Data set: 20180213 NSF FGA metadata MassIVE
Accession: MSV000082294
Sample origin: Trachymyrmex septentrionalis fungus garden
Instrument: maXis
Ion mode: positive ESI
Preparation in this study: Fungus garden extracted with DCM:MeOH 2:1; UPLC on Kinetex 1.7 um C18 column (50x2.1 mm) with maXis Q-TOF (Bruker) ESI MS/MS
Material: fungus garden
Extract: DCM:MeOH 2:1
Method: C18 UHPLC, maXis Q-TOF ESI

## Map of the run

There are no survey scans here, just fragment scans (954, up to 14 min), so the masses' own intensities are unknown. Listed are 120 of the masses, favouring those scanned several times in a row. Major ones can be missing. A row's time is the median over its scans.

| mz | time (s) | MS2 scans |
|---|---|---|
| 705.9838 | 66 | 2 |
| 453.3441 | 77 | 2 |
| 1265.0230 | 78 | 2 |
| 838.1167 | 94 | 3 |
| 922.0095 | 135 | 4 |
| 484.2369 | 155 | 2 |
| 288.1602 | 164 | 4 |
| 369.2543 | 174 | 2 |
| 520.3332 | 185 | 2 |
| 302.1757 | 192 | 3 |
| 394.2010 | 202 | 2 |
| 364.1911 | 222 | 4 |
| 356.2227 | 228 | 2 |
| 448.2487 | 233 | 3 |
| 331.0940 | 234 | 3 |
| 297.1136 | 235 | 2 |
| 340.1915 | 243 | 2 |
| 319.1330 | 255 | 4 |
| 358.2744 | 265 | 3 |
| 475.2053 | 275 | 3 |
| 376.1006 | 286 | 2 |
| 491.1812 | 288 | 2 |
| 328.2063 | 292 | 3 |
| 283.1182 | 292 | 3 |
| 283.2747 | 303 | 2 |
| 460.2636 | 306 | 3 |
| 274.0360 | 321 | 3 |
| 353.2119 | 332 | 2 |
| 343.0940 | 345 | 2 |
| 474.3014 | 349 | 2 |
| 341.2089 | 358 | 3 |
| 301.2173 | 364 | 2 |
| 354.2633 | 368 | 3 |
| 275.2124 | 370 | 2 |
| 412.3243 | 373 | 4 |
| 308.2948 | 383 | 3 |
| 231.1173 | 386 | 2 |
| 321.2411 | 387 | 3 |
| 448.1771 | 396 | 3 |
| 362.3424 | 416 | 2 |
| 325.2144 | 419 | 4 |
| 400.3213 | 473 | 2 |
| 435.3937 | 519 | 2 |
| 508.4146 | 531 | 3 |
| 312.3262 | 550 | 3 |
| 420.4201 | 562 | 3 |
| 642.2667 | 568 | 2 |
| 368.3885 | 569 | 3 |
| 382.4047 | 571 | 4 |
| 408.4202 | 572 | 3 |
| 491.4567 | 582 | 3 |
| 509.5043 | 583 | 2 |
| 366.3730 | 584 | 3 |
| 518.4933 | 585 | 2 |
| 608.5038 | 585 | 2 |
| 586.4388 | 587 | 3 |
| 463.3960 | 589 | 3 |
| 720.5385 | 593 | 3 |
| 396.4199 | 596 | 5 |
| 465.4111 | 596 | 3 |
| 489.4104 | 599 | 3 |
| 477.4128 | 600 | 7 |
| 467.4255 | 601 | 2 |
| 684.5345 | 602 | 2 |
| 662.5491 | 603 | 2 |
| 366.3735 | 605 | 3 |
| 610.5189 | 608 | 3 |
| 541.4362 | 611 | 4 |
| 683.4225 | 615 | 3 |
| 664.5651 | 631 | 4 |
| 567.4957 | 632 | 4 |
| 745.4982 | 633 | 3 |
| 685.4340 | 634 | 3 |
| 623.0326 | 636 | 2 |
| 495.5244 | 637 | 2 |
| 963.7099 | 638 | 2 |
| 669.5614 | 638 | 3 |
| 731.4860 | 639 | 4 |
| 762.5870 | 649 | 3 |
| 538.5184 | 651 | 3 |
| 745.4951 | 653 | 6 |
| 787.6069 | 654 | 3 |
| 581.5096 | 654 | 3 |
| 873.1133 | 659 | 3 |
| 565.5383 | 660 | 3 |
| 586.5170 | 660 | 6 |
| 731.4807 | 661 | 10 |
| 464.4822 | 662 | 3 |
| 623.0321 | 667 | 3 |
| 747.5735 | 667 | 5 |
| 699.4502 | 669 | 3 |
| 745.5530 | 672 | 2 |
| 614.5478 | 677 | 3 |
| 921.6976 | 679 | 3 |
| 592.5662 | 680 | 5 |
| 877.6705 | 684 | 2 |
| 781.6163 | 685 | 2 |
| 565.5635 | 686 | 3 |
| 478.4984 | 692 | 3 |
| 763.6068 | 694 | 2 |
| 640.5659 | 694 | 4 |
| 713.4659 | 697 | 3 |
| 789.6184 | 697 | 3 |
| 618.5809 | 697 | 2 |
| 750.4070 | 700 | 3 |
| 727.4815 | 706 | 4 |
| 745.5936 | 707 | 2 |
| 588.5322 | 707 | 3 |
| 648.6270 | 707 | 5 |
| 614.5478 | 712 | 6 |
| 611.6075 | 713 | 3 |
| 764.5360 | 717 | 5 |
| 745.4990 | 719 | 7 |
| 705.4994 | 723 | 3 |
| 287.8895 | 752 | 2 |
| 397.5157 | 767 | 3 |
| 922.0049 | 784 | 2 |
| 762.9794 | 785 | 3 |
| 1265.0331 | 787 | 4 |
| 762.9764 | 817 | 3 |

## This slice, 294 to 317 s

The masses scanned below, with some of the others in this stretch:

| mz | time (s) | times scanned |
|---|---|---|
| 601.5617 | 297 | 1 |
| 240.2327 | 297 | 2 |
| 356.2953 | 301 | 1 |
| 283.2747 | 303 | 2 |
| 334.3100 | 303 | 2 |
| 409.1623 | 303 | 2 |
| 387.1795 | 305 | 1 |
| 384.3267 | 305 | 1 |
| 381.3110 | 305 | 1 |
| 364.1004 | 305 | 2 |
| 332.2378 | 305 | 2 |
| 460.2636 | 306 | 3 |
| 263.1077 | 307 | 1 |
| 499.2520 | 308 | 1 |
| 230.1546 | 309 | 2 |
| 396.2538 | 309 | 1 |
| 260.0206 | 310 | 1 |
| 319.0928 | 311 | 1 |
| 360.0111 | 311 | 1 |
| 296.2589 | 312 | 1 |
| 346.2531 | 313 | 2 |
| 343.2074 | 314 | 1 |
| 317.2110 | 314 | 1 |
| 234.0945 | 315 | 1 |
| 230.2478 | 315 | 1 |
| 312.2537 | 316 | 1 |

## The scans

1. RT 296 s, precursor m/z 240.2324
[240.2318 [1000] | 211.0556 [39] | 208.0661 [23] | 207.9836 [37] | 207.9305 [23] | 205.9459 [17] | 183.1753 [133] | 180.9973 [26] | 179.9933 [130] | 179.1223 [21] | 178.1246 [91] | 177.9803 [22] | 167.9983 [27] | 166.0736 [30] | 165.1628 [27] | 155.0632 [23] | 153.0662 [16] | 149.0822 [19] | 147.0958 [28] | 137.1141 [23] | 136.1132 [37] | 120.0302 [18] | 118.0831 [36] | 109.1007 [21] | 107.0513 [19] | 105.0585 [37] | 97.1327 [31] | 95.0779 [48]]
Ion formula probably C15H30NO+. This scan alone may not settle the call.

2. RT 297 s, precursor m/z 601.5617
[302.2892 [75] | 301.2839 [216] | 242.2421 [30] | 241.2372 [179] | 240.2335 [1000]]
Ion formula probably C34H73N4O4+. Estimated probability 0.87.
Assigned peaks:
m/z 240.2335 C15H30NO+
m/z 301.2839 C17H37N2O2+

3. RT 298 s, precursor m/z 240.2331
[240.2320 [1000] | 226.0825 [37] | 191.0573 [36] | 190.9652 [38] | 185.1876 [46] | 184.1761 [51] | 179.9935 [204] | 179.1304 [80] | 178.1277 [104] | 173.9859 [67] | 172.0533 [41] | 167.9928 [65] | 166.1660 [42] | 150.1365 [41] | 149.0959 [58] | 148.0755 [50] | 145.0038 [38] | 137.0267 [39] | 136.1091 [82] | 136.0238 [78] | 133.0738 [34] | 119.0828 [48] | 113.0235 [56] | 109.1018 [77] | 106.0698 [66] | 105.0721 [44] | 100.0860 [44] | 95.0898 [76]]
Ion formula probably C15H30NO+. This scan alone may not settle the call.

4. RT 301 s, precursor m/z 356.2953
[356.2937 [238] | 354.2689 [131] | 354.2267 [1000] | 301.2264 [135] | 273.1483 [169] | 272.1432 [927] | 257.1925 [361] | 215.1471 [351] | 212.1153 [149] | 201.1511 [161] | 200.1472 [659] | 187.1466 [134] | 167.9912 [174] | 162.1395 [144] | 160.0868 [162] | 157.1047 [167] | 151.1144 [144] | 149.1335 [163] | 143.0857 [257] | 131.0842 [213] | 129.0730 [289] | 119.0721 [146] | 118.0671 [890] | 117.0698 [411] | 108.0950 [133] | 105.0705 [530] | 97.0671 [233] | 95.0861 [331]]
Small ions: 149.1335 C11H17+, 143.0857 C11H11+, 117.0698 C9H9+, 105.0705 C8H9+, 95.0861 C7H11+.

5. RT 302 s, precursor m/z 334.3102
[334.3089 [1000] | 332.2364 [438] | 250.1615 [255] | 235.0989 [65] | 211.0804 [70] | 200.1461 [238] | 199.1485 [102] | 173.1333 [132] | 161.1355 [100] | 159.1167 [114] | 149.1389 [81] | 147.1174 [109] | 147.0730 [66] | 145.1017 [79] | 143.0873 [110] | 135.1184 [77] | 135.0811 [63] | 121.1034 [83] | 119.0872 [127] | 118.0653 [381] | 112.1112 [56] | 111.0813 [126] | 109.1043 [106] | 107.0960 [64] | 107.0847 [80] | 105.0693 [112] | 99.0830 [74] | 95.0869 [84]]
Small ions: 147.1174 C11H15+, 135.0811 C9H11O+, 118.0653 C8H8N+, 112.1112 C7H14N+, 111.0813 C7H11O+.

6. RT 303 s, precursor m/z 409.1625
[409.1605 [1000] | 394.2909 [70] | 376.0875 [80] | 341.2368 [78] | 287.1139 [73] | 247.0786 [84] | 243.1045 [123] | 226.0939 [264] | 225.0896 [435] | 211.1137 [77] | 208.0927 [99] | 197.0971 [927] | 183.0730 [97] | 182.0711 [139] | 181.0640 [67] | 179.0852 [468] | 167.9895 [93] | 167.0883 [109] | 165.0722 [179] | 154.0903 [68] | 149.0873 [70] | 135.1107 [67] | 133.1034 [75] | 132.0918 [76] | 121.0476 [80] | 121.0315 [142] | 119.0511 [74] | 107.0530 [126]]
Ion formula probably C22H26NaO6+. This scan alone may not settle the call. Estimated probability 0.80.
Assigned peaks:
m/z 179.0852 C14H11+
m/z 181.0640 C13H9O+
m/z 197.0971 C14H13O+
m/z 409.1605 C22H26NaO6+ precursor
Chance of each structure for C22H26O6 [M+Na]+:
Cc1ccc(C2OC3COC(c4ccc(C)cc4)OC3C(C(O)CO)O2)cc1 (0.10)
something else (0.90)

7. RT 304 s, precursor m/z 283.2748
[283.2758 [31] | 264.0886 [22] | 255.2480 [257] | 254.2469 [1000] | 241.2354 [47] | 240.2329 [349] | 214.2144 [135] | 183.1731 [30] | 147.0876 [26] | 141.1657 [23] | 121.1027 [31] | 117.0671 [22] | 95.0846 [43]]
C17H35N2O+; most likely C17H34N2O as [M+H]+. No structure assigned. This scan alone may not settle the call. Estimated probability 0.76.
Assigned peaks:
m/z 95.0846 C7H11+
m/z 214.2144 C13H28NO+ (C4H7N lost)
m/z 240.2329 C15H30NO+ (C2H5N lost)
m/z 254.2469 C16H32NO+ (CH3N lost)
m/z 283.2758 C17H35N2O+ precursor
Chance of each structure for C17H34N2O [M+H]+:
1-(1,4-diazepan-1-yl)dodecan-1-one, CCCCCCCCCCCC(=O)N1CCCNCC1 (0.16)
N-methyl-N-pyrrolidin-3-yldodecanamide, CCCCCCCCCCCC(=O)N(C)C1CCNC1 (0.03)
something else (0.81)

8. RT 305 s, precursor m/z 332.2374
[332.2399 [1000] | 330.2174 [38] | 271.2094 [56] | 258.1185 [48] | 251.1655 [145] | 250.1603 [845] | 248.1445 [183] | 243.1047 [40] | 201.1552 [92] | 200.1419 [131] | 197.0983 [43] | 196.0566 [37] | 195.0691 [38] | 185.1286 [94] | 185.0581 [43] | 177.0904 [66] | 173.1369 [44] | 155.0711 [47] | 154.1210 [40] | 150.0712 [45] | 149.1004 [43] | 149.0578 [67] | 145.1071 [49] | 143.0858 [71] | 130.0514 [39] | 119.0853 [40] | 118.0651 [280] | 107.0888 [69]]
Tentative formulas, best first: C24H30N+, score 0.85; C21H34NS+, score 0.09. Assuming C24H30N+: fragments: 250.1603 C18H20N+, 248.1445 C18H18N+, 200.1419 C14H18N+, 143.0858 C11H11+, 119.0853 C9H11+, 118.0651 C8H8N+.

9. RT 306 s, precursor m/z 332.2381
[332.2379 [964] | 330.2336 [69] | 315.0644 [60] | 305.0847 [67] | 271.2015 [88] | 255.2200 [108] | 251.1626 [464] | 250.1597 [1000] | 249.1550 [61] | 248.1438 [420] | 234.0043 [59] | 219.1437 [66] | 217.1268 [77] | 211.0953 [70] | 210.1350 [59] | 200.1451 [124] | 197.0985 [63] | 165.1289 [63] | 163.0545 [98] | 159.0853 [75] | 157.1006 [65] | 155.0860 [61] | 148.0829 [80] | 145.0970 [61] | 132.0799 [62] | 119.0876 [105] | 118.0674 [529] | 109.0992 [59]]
Small ions: 157.1006 C12H13+, 155.0860 C12H11+.

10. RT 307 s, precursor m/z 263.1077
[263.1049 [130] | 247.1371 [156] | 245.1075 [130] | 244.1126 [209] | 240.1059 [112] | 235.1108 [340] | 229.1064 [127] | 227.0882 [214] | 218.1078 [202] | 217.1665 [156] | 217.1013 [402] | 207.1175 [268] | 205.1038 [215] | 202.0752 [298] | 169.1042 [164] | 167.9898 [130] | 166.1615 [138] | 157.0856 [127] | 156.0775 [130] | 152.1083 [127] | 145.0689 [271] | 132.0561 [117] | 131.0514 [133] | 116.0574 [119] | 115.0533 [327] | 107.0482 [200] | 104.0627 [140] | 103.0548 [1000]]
Tentative formulas, best first: C10H19N2O4S+, score 0.22. Losses from the precursor: CH2O2 to 217.1013. Small ions: 103.0548 C8H7+.

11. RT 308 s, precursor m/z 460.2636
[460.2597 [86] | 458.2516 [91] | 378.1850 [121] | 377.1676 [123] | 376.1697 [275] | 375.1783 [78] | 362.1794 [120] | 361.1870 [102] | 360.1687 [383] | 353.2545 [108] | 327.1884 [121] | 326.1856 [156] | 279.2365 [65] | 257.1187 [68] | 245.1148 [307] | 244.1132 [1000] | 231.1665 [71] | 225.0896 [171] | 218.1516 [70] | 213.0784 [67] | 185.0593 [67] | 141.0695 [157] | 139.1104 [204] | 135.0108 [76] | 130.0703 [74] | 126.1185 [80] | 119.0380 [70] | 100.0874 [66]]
Small ions: 141.0695 C11H9+.

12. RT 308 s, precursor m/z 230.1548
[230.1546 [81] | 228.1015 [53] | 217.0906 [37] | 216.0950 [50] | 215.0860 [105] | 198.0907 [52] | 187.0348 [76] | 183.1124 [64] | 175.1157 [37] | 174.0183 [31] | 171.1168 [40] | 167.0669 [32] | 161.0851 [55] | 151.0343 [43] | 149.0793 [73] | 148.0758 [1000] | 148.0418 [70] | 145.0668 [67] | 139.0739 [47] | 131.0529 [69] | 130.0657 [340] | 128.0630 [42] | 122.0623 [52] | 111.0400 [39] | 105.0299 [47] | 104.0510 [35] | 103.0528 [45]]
Ion formula probably C15H20NO+. Estimated probability 0.59.
Assigned peaks:
m/z 103.0528 C8H7+
m/z 130.0657 C9H8N+
m/z 148.0758 C9H10NO+ (C6H10 lost)
m/z 171.1168 C13H15+ (C2H5NO lost)
m/z 230.1546 C15H20NO+ precursor

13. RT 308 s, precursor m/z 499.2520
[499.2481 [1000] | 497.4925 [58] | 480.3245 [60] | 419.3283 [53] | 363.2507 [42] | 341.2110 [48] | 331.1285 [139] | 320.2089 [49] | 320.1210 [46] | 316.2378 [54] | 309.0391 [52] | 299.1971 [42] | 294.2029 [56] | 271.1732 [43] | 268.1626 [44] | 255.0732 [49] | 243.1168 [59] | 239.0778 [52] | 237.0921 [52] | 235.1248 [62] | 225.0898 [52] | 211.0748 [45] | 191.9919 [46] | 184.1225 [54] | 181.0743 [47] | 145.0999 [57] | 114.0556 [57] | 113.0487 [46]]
Small ions: 114.0556 C5H8NO2+.

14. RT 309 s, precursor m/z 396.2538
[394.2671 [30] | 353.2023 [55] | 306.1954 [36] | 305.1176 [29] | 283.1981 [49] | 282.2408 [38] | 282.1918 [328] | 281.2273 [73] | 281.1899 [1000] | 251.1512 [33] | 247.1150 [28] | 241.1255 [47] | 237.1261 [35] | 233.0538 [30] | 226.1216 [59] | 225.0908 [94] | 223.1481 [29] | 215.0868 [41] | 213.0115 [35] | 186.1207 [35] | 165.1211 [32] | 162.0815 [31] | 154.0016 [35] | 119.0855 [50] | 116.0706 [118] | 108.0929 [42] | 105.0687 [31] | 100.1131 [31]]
Ion formula probably C25H34NO3+. Estimated probability 0.57.
Assigned peaks:
m/z 116.0706 C5H10NO2+
m/z 119.0855 C9H11+
m/z 215.0868 C17H11+
m/z 225.0908 C15H13O2+
m/z 226.1216 C15H16NO+
m/z 281.1899 C20H25O+
m/z 281.2273 C21H29+

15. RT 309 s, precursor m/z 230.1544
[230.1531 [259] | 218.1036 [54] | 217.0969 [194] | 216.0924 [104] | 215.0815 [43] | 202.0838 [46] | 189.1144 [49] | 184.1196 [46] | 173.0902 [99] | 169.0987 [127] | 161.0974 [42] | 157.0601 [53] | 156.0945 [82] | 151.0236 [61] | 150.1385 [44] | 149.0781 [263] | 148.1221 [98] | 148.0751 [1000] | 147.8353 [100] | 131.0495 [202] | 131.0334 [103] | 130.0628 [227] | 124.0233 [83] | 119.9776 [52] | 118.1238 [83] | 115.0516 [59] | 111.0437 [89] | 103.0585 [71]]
Ion formula probably C15H20NO+. Estimated probability 0.66.
Assigned peaks:
m/z 131.0495 C9H7O+ (C6H13N lost)
m/z 148.0751 C9H10NO+ (C6H10 lost)
m/z 230.1531 C15H20NO+ precursor

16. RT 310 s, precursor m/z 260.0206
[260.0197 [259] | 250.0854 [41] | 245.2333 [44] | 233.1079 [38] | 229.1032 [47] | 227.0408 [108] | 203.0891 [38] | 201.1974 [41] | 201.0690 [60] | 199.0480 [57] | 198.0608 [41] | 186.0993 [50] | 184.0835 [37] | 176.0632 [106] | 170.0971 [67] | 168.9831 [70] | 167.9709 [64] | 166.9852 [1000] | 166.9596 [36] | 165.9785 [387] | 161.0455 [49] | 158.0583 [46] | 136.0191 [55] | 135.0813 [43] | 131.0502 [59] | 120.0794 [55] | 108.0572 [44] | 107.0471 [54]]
Tentative formulas, best first: C13H10NOS2+, score 0.18.

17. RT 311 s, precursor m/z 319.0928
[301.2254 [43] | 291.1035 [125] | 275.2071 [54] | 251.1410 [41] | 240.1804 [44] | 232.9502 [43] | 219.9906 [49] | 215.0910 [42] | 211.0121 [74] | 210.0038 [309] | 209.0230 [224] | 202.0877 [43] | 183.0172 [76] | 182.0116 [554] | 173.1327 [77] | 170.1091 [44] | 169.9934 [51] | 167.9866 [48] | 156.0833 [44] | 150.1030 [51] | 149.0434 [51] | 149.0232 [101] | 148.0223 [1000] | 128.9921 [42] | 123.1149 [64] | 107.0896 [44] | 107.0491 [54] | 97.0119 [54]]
Ion formula probably C18H16NaO4+. Another ion of the same compound would help confirm this. Some main peaks are unassigned, so the spectrum may be mixed.

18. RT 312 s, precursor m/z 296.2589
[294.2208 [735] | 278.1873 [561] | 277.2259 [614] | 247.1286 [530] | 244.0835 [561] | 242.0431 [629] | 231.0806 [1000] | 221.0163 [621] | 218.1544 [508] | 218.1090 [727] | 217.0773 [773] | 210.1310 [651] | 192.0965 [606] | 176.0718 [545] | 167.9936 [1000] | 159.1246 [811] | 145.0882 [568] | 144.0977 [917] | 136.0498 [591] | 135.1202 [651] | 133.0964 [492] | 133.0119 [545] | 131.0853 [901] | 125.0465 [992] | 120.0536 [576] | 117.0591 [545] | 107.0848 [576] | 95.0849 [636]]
Ion formula probably C18H34NO2+. Some main peaks are unassigned, so the spectrum may be mixed.

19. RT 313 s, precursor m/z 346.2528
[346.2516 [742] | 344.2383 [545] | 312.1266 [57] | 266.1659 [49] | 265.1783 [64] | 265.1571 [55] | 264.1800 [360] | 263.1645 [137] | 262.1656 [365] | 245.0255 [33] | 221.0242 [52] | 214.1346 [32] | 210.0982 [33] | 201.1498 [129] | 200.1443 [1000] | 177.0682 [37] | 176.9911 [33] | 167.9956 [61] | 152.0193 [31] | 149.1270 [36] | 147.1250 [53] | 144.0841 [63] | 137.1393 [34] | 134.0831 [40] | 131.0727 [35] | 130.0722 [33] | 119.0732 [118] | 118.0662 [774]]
Ion formula probably C25H32N+. Estimated probability 0.57.
Assigned peaks:
m/z 118.0662 C8H8N+
m/z 200.1443 C14H18N+
m/z 346.2516 C25H32N+ precursor

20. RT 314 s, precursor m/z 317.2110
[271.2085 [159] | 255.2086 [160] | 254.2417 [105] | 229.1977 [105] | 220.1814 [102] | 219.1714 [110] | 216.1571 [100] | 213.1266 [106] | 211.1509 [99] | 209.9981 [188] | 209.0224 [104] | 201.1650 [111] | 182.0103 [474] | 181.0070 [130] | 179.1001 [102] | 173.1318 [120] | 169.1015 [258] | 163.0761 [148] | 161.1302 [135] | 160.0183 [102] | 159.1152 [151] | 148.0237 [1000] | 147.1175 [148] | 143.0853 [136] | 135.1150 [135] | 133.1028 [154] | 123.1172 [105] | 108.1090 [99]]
Ion formula probably C20H29O3+. Some main peaks are unassigned, so the spectrum may be mixed.

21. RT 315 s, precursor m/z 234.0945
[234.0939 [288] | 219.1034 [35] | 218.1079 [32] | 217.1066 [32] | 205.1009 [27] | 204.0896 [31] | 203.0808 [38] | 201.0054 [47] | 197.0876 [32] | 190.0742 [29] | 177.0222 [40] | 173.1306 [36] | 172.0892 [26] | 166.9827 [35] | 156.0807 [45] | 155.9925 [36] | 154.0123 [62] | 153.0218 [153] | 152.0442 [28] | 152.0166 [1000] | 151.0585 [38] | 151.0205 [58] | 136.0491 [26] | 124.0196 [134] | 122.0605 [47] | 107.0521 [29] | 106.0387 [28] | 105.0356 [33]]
Ion formula probably C13H16NOS+. Estimated probability 0.55.
Assigned peaks:
m/z 122.0605 C7H8NO+
m/z 151.0205 C8H7OS+ (C5H9N lost)
m/z 152.0166 C7H6NOS+ (C6H10 lost)
m/z 156.0807 C11H10N+ (C2H6OS lost)
m/z 234.0939 C13H16NOS+ precursor

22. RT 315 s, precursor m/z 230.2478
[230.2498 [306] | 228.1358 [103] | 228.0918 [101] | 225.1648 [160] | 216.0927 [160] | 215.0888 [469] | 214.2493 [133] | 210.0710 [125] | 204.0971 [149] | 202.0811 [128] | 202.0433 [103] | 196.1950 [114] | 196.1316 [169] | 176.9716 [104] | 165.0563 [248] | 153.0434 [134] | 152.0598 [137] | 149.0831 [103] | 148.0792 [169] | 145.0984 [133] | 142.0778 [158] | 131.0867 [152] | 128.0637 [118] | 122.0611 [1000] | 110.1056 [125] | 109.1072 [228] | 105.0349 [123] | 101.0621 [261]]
Ion formula probably C14H32NO+. Some main peaks are unassigned, so the spectrum may be mixed.

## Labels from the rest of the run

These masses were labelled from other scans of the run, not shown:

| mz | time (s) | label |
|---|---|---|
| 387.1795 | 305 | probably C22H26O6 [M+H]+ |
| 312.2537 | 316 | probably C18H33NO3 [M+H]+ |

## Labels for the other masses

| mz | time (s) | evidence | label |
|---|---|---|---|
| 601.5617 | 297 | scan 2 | tentatively C34H73N4O4+ |
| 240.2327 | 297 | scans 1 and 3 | tentatively C15H30NO+ |
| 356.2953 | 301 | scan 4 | unassigned |
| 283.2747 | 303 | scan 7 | probably C17H34N2O [M+H]+ |
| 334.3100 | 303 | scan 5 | unassigned |
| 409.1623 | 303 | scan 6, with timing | probably [M+Na]+ of the molecule that gives 387.1795 (C22H26O6) |
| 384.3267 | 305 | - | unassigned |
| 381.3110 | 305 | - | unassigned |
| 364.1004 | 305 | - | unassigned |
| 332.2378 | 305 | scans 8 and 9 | unassigned |
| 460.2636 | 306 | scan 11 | unassigned |
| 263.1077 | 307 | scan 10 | unassigned |
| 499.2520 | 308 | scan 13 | unassigned |
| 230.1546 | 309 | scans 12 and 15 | tentatively C15H20NO+ |
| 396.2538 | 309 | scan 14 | tentatively C25H34NO3+ |
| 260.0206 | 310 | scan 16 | unassigned |
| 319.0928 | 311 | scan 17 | tentatively C18H16NaO4+ (the spectrum may be mixed) |
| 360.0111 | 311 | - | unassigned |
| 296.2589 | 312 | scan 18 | tentatively C18H34NO2+ (the spectrum may be mixed) |
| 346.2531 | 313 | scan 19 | tentatively C25H32N+ |
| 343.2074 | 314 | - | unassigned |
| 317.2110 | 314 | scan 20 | tentatively C20H29O3+ (the spectrum may be mixed) |
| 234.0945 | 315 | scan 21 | tentatively C13H16NOS+ |
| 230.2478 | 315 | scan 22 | tentatively C14H32NO+ (the spectrum may be mixed) |

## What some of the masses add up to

- At 305 s, 2 masses probably come from one molecule, C22H26O6: 387.1795 [M+H]+ and 409.1623 [M+Na]+.